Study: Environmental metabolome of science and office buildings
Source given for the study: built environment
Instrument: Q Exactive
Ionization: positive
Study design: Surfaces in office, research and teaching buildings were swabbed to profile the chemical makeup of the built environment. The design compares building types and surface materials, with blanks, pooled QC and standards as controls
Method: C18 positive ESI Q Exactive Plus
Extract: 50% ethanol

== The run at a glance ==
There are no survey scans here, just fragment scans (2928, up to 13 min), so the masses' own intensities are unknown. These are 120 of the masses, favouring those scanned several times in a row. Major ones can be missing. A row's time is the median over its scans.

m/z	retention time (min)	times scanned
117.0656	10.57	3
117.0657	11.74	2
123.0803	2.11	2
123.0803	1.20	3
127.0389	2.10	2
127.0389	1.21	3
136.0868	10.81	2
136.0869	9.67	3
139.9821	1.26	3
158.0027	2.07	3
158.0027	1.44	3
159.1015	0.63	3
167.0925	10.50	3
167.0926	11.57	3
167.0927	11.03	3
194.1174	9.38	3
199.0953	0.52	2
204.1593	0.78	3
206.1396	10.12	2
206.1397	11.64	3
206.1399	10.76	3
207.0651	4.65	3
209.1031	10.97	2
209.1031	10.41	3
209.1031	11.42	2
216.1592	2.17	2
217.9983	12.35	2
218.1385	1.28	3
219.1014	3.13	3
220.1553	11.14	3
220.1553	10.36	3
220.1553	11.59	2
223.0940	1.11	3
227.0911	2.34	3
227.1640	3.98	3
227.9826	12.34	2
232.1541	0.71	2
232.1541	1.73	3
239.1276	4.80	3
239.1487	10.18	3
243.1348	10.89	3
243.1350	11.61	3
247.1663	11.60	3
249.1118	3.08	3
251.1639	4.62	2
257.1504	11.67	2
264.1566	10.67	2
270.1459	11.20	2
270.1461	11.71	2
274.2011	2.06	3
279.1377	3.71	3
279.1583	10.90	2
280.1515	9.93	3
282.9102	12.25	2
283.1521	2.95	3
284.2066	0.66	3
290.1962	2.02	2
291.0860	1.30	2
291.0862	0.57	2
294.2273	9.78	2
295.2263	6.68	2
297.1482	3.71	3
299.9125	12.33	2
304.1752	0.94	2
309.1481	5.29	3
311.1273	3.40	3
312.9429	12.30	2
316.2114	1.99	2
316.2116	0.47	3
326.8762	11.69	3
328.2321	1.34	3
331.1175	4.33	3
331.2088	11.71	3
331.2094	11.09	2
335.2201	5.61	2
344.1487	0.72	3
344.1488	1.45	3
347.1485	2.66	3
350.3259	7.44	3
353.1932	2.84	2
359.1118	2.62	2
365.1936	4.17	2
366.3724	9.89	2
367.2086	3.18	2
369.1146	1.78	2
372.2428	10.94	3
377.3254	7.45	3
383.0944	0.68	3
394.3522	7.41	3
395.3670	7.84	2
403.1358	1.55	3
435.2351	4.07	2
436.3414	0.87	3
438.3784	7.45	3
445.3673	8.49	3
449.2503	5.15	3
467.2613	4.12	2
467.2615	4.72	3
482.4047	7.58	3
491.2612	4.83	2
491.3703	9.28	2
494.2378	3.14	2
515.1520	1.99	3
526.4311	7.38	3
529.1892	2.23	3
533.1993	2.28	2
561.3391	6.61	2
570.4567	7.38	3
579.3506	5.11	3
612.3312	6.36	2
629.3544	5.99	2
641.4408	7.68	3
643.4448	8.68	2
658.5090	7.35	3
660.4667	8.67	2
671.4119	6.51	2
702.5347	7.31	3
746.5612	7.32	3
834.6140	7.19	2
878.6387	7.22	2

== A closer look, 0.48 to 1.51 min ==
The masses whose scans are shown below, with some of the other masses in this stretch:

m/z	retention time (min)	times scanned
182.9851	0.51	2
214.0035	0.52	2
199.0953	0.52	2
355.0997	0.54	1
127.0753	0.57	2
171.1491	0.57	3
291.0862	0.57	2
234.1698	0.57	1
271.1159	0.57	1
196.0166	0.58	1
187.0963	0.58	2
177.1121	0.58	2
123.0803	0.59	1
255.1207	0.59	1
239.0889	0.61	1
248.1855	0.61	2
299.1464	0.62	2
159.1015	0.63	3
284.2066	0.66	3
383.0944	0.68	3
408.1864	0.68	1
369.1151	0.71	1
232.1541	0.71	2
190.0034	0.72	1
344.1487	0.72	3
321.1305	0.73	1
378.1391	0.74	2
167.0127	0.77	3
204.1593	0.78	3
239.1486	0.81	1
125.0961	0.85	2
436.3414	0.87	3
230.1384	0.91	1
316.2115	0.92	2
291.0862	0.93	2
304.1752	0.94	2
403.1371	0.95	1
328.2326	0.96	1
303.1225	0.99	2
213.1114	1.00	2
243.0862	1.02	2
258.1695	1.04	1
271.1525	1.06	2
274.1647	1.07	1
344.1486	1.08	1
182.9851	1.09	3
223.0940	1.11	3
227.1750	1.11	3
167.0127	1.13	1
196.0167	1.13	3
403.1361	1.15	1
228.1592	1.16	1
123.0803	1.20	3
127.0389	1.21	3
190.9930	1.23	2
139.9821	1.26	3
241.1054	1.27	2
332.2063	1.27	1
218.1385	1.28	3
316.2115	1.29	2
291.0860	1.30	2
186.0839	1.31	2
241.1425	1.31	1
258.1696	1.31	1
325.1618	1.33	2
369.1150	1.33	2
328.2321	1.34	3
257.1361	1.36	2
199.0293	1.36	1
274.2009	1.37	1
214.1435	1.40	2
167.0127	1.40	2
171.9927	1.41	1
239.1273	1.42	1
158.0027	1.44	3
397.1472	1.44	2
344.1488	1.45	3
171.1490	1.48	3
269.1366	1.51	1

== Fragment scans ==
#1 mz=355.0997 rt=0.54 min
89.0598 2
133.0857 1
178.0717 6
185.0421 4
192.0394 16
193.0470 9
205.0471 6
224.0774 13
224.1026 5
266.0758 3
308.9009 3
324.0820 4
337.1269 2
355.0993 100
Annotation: Tentatively Leonuriside A, COc1cc(O)cc(OC)c1OC1OC(CO)C(O)C(O)C1O or a related isomer (C14H20O9, [M+Na]+). Class: Organooxygen compounds.
Ranked candidates for C14H20O9 [M+Na]+: Leonuriside A, COc1cc(O)cc(OC)c1OC1OC(CO)C(O)C(O)C1O 0.08 | Koaburaside, COc1cc(OC2OC(CO)C(O)C(O)C2O)cc(OC)c1O 0.06 | not listed 0.86
Peak assignments: 355.0993 = C14H20NaO9+ precursor | 324.0820 = C13H17NaO8+• | 266.0758 = C11H15NaO6+• | 205.0471 = C9H10NaO4+ | 193.0470 = C8H10NaO4+ | 192.0394 = C8H9NaO4+• | 185.0421 = C6H10NaO5+ | 133.0857 = C6H13O3+ | 89.0598 = C4H9O2+

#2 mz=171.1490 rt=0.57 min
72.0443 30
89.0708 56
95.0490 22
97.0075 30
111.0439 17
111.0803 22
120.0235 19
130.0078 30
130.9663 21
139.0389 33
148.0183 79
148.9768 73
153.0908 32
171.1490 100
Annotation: Tentative composition C9H19N2O+. A better scan would help confirm this. Some main peaks are unassigned, so the spectrum may be mixed.

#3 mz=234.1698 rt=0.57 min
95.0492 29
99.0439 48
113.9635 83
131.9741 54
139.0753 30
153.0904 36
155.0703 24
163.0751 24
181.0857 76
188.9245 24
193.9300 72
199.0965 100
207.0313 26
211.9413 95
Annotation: Tentative composition C11H24NO4+. Some main peaks are unassigned, so the spectrum may be mixed.

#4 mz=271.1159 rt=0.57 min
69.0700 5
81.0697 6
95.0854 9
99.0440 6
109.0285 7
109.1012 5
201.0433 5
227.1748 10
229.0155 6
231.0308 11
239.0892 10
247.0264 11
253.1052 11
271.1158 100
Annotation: Tentative composition C11H20NaO6+.
Peak assignments: 271.1158 = C11H20NaO6+ precursor | 253.1052 = C11H18NaO5+ (H2O lost) | 239.0892 = C10H16NaO5+ (CH4O lost) | 109.1012 = C8H13+ | 109.0285 = C6H5O2+ | 99.0440 = C5H7O2+ | 95.0854 = C7H11+ | 81.0697 = C6H9+ | 69.0700 = C5H9+

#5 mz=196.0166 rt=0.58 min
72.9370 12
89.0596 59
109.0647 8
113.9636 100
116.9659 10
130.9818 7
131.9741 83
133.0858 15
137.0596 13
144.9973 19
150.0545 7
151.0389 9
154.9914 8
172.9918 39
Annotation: Likely metal adduct ion.

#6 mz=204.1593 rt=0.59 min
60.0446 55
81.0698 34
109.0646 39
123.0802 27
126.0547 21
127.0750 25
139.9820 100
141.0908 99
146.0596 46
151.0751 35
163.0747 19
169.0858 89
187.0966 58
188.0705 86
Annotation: Tentative composition C10H22NO3+. Another ion of the same compound would help confirm this. Some main peaks are unassigned, so the spectrum may be mixed.

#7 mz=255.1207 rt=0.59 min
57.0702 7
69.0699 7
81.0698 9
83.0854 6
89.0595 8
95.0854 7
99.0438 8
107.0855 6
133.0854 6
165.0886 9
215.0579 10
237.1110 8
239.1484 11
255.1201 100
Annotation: Tentative composition C11H20NaO5+. A better scan would help confirm this.
Peak assignments: 255.1201 = C11H20NaO5+ precursor | 165.0886 = C8H14NaO2+ (C3H6O3 lost) | 133.0854 = C6H13O3+ | 107.0855 = C8H11+ | 99.0438 = C5H7O2+ | 95.0854 = C7H11+ | 89.0595 = C4H9O2+ | 83.0854 = C6H11+ | 81.0698 = C6H9+ | 69.0699 = C5H9+ | 57.0702 = C4H9+

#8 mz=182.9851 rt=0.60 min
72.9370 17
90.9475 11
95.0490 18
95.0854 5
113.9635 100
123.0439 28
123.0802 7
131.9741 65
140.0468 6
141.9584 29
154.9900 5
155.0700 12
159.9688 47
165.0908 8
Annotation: Likely iron adduct ion: FeC5H7N2O2+. A better scan would help confirm this.

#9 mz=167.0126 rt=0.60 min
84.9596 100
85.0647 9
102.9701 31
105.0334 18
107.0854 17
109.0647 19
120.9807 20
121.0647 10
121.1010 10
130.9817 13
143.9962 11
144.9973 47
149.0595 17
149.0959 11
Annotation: Likely inorganic or metal-containing ion. A better scan would help confirm this.

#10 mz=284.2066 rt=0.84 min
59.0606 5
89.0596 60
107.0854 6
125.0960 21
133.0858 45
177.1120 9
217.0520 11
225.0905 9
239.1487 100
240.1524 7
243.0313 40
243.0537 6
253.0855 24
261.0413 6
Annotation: Likely formula C12H26O6 ([M+NH4]+, ion C12H30NO6+).
Peak assignments: 239.1487 = C10H23O6+ (C2H7N lost) | 133.0858 = C6H13O3+ | 125.0960 = C8H13O+ | 107.0854 = C8H11+ | 89.0596 = C4H9O2+

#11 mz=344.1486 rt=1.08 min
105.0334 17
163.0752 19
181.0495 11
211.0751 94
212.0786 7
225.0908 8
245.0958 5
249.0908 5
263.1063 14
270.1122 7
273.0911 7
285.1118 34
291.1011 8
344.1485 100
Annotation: Tentative composition C19H22NO5+.
Peak assignments: 344.1485 = C19H22NO5+ precursor | 291.1011 = C19H15O3+ (2 H2O + NH3 lost) | 285.1118 = C17H17O4+ (C2H5NO lost) | 273.0911 = C19H13O2+ | 270.1122 = C16H16NO3+ (C3H6O2 lost) | 263.1063 = C18H15O2+ | 249.0908 = C17H13O2+ | 245.0958 = C18H13O+ | 225.0908 = C15H13O2+ | 211.0751 = C14H11O2+ | 181.0495 = C9H9O4+ | 163.0752 = C10H11O2+ | 105.0334 = C7H5O+

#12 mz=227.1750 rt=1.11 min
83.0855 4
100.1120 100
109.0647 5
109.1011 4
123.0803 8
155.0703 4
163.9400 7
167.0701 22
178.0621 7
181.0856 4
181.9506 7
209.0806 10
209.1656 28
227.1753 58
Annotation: Tentative composition C12H23N2O2+.
Peak assignments: 227.1753 = C12H23N2O2+ precursor | 209.1656 = C12H21N2O+ (H2O lost) | 123.0803 = C8H11O+ | 109.1011 = C8H13+ | 109.0647 = C7H9O+ | 100.1120 = C6H14N+ | 83.0855 = C6H11+

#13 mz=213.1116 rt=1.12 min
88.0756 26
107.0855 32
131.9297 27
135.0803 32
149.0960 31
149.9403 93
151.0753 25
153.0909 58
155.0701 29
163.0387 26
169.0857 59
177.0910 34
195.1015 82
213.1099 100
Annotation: Losses from the precursor: H2O to 195.1015, 2 H2O to 177.0910, C2H4O2 to 153.0909, CH2O2 + H2O to 149.0960. By mass alone: 155.0701 C8H11O3+, 151.0753 C9H11O2+, 149.0960 C10H13O+, 135.0803 C9H11O+, 107.0855 C8H11+, 88.0756 C4H10NO+. Formula: undetermined. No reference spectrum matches.

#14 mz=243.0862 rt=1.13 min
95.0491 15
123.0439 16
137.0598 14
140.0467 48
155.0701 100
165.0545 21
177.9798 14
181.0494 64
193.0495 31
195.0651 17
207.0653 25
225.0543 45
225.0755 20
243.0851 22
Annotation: [M+H]+ of C11H14O6; best candidate, uncertain: 2,3-dihydroxy-1-(4-hydroxy-3,5-dimethoxyphenyl)propan-1-one, COc1cc(C(=O)C(O)CO)cc(OC)c1O.
Ranked candidates for C11H14O6 [M+H]+: 2,3-dihydroxy-1-(4-hydroxy-3,5-dimethoxyphenyl)propan-1-one, COc1cc(C(=O)C(O)CO)cc(OC)c1O 0.54 | methyl 2-hydroxy-2-(4-hydroxy-3,5-dimethoxyphenyl)acetate, COC(=O)C(O)c1cc(OC)c(O)c(OC)c1 0.03 | not listed 0.43
Peak assignments: 243.0851 = C11H15O6+ precursor | 225.0755 = C11H13O5+ (H2O lost) | 207.0653 = C11H11O4+ (2 H2O lost) | 195.0651 = C10H11O4+ (CH4O2 lost) | 193.0495 = C10H9O4+ | 181.0494 = C9H9O4+ (C2H6O2 lost) | 165.0545 = C9H9O3+ (C2H6O3 lost) | 155.0701 = C8H11O3+ (C3H4O3 lost) | 140.0467 = C7H8O3+• | 137.0598 = C8H9O2+ | 123.0439 = C7H7O2+ | 95.0491 = C6H7O+

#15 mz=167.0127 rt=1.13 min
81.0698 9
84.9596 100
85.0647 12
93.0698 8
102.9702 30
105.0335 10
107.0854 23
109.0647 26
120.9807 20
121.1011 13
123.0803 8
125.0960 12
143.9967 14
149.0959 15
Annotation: Likely inorganic or metal-containing ion. A better scan would help confirm this.

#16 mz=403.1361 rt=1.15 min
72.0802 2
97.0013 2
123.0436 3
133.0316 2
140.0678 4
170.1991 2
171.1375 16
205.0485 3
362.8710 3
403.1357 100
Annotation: Tentative composition C19H24NaO8+. A better scan would help confirm this.
Ranked candidates for C19H24O8 [M+Na]+: 8-Oxodiacetoxyscirpenol, CC(=O)OCC12CC(=O)C(C)=CC1OC1C(O)C(OC(C)=O)C2(C)C12CO2 0.08 | C=C(C)C(=O)OC1C2C(=C)C(=O)OC2C=C(C)C(=O)OC(C)(C(C)O)C1O 0.05 | COC(=O)C1C(=O)CC(C)(O)C(C(=O)OC)C1c1ccc(OC)c(OC)c1 0.04 | not listed 0.83
Peak assignments: 403.1357 = C19H24NaO8+ precursor | 205.0485 = C11H9O4+ | 171.1375 = C10H19O2+ | 123.0436 = C7H7O2+

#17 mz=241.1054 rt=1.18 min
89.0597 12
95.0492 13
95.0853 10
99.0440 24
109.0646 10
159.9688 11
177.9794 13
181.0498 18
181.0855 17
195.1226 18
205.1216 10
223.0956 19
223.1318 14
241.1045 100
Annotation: Losses from the precursor: H2O to 223.0956, C2H4O2 to 181.0855. By mass alone: 109.0646 C7H9O+, 99.0440 C5H7O2+, 95.0853 C7H11+, 95.0492 C6H7O+, 89.0597 C4H9O2+. Formula: undetermined. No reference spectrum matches.

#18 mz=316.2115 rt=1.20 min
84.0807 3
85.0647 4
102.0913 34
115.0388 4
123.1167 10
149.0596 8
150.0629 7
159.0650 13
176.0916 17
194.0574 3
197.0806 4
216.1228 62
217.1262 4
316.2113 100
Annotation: [M+H]+ of C16H29NO5; best candidate, uncertain: COC(=O)CCC(=O)OCCN1C(C)(C)CC(O)CC1(C)C.
Ranked candidates for C16H29NO5 [M+H]+: COC(=O)CCC(=O)OCCN1C(C)(C)CC(O)CC1(C)C 0.62 | C=C(CC(=O)OC)OOCCN1C(C)(C)CC(O)CC1(C)C 0.06 | COC(=O)CCC(=O)OCCN1C(C)(C)CCC(O)C1(C)C 0.03 | not listed 0.29
Peak assignments: 316.2113 = C16H30NO5+ precursor | 216.1228 = C10H18NO4+ | 176.0916 = C7H14NO4+ | 159.0650 = C7H11O4+ | 149.0596 = C9H9O2+ | 123.1167 = C9H15+ | 115.0388 = C5H7O3+ | 102.0913 = C5H12NO+ | 85.0647 = C5H9O+ | 84.0807 = C5H10N+

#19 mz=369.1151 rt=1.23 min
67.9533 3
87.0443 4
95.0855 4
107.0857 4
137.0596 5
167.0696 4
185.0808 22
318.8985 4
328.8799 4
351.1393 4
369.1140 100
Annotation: Likely formula C15H22O9 ([M+Na]+, ion C15H22NaO9+).
Peak assignments: 369.1140 = C15H22NaO9+ precursor | 185.0808 = C9H13O4+ | 167.0696 = C9H11O3+ | 137.0596 = C8H9O2+ | 107.0857 = C8H11+ | 95.0855 = C7H11+ | 87.0443 = C4H7O2+

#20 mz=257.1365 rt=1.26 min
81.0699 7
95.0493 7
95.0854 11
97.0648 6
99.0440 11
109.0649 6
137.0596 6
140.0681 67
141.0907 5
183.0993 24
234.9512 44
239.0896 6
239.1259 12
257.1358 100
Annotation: Losses from the precursor: H2O to 239.1259. By mass alone: 141.0907 C8H13O2+, 137.0596 C8H9O2+, 109.0649 C7H9O+, 99.0440 C5H7O2+, 97.0648 C6H9O+, 95.0854 C7H11+, 95.0493 C6H7O+, 81.0699 C6H9+. Formula: undetermined. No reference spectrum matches.

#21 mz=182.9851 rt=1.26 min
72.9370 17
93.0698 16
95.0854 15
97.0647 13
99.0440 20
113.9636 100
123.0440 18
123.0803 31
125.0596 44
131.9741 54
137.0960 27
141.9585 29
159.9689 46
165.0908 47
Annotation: Likely iron adduct ion: FeC5H7N2O2+.

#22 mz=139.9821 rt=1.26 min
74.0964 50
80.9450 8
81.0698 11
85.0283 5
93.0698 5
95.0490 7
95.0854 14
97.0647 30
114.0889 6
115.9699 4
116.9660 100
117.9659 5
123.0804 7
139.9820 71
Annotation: Formula: undetermined. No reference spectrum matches.

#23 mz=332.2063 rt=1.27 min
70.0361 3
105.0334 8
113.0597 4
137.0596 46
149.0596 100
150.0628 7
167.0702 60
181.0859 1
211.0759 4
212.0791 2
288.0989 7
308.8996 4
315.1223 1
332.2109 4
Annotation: Likely formula C16H26O6 ([M+NH4]+, ion C16H30NO6+). A better scan would help confirm this.
Peak assignments: 167.0702 = C9H11O3+ | 149.0596 = C9H9O2+ | 137.0596 = C8H9O2+ | 105.0334 = C7H5O+

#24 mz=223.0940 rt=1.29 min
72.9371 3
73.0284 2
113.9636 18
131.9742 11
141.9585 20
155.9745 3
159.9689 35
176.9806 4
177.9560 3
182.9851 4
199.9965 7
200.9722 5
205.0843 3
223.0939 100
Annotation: Tentative composition C10H16NaO4+. This spectrum alone may not be enough to confirm it.

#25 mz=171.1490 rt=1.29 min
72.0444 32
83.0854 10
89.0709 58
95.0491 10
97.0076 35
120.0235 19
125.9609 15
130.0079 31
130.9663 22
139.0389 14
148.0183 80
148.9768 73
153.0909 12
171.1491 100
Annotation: Ion formula C9H19N2O+; adduct and structure open. A better scan would help confirm this. Some main peaks are unassigned, so the spectrum may be mixed.

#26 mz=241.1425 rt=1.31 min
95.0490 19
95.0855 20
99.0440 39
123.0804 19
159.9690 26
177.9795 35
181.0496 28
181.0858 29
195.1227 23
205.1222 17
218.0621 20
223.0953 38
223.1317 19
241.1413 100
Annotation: Losses from the precursor: H2O to 223.1317, 2 H2O to 205.1222, C6H10O4 to 95.0855. By mass alone: 123.0804 C8H11O+, 99.0440 C5H7O2+, 95.0855 C7H11+, 95.0490 C6H7O+. Formula: undetermined. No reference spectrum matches.

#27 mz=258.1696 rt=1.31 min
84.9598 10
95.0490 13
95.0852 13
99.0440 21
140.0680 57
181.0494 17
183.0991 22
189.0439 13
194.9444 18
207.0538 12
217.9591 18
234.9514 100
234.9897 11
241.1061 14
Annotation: Tentative composition C13H24NO4+. Some main peaks are unassigned, so the spectrum may be mixed.

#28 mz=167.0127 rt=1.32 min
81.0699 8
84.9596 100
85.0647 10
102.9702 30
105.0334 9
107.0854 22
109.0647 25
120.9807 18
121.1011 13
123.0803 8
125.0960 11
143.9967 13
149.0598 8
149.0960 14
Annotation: Likely inorganic or metal-containing ion. A better scan would help confirm this.

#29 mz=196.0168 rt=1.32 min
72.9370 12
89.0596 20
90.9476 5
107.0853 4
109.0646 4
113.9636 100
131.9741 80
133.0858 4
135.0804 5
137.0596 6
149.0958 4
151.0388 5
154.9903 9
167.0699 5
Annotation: Likely iron adduct ion: FeC6H10N3O+.

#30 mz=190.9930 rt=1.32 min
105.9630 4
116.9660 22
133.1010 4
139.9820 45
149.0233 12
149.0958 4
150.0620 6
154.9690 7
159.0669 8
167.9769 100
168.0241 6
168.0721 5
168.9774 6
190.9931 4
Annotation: Likely inorganic or metal-containing ion.

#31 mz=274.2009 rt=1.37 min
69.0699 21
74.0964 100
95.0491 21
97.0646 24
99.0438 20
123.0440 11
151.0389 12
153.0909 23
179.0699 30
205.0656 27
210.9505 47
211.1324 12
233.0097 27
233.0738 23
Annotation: Ion formula C14H28NO4+; adduct and structure open.
Peak assignments: 211.1324 = C12H19O3+ | 123.0440 = C7H7O2+ | 99.0438 = C5H7O2+ | 97.0646 = C6H9O+ | 95.0491 = C6H7O+ | 69.0699 = C5H9+

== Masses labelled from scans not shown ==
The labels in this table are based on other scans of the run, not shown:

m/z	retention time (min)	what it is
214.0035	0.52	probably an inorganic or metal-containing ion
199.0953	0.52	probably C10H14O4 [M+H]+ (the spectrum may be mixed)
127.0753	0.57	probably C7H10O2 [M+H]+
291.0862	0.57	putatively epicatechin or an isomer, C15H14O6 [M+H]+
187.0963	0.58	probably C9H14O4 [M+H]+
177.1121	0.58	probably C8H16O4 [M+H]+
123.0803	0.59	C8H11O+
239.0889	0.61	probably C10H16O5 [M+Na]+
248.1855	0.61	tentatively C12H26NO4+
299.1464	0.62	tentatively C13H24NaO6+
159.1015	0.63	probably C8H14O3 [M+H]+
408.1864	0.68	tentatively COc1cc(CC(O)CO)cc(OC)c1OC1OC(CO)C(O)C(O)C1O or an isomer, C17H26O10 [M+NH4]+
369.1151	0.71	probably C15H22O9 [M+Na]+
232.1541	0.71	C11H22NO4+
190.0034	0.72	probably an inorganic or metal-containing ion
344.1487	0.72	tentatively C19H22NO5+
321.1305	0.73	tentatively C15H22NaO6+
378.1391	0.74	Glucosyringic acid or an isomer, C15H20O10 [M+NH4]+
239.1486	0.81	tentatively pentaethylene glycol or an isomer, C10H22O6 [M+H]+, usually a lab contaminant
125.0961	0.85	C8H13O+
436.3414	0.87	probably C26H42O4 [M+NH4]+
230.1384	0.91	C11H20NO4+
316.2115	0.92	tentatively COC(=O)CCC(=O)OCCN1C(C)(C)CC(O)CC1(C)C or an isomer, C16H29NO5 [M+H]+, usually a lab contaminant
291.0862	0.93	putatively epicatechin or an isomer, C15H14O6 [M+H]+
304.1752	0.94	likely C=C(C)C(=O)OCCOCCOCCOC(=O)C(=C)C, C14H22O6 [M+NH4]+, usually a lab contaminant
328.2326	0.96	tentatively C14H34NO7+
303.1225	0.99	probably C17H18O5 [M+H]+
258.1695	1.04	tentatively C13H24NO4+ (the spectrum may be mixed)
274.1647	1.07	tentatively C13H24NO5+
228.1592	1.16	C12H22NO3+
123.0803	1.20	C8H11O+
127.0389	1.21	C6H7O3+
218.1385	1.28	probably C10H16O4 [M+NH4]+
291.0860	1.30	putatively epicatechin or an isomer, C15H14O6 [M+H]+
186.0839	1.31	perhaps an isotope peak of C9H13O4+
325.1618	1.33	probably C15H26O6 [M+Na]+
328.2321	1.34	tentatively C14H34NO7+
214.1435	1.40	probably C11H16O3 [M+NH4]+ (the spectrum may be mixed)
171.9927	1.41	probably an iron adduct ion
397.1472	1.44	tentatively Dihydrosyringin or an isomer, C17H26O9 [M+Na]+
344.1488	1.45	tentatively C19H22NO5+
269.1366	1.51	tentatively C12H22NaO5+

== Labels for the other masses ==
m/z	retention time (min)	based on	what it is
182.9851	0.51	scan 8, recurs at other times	probably an iron adduct ion (perhaps background, or a peak's tail)
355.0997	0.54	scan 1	tentatively Leonuriside A or an isomer, C14H20O9 [M+Na]+
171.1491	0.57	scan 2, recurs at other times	tentatively C9H19N2O+ (the spectrum may be mixed) (perhaps background, or a peak's tail)
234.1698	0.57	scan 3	tentatively C11H24NO4+ (the spectrum may be mixed)
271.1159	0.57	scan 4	tentatively C11H20NaO6+
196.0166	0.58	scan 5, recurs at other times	probably a metal adduct ion (perhaps background, or a peak's tail)
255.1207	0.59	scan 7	tentatively C11H20NaO5+
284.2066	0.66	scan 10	probably C12H26O6 [M+NH4]+
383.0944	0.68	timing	probably [M+Na]+ of the molecule that gives 378.1391 (Glucosyringic acid or an isomer)
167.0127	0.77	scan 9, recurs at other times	probably an inorganic or metal-containing ion (perhaps background, or a peak's tail)
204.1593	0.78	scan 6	tentatively C10H22NO3+ (the spectrum may be mixed)
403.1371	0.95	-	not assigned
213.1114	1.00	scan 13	not assigned
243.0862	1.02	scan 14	tentatively 2,3-dihydroxy-1-(4-hydroxy-3,5-dimethoxyphenyl)propan-1-one, C11H14O6 [M+H]+
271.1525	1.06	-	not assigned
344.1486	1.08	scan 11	tentatively C19H22NO5+
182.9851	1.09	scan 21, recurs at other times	probably an iron adduct ion (perhaps background, or a peak's tail)
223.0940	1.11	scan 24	tentatively C10H16NaO4+
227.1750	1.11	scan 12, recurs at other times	tentatively C12H23N2O2+ (perhaps background, or a peak's tail)
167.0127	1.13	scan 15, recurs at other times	probably an inorganic or metal-containing ion (perhaps background, or a peak's tail)
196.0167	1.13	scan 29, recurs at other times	probably an iron adduct ion (perhaps background, or a peak's tail)
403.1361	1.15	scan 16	tentatively C19H24NaO8+
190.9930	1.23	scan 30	probably an inorganic or metal-containing ion
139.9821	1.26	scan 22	not assigned
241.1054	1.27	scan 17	not assigned
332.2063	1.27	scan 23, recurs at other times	probably C16H26O6 [M+NH4]+ (perhaps background, or a peak's tail)
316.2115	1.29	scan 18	tentatively COC(=O)CCC(=O)OCCN1C(C)(C)CC(O)CC1(C)C, C16H29NO5 [M+H]+, usually a lab contaminant
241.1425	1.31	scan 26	not assigned
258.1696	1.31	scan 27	tentatively C13H24NO4+ (the spectrum may be mixed)
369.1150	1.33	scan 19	probably C15H22O9 [M+Na]+
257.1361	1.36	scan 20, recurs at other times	not assigned (perhaps background, or a peak's tail)
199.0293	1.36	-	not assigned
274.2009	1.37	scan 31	C14H28NO4+
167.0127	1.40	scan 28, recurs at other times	probably an inorganic or metal-containing ion (perhaps background, or a peak's tail)
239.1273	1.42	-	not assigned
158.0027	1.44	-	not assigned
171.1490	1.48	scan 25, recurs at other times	probably C9H19N2O+ (the spectrum may be mixed) (perhaps background, or a peak's tail)

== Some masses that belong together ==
- At 0.74 min, 2 masses probably come from one molecule, Glucosyringic acid or an isomer (C15H20O10): 378.1391 [M+NH4]+ and 383.0944 [M+Na]+.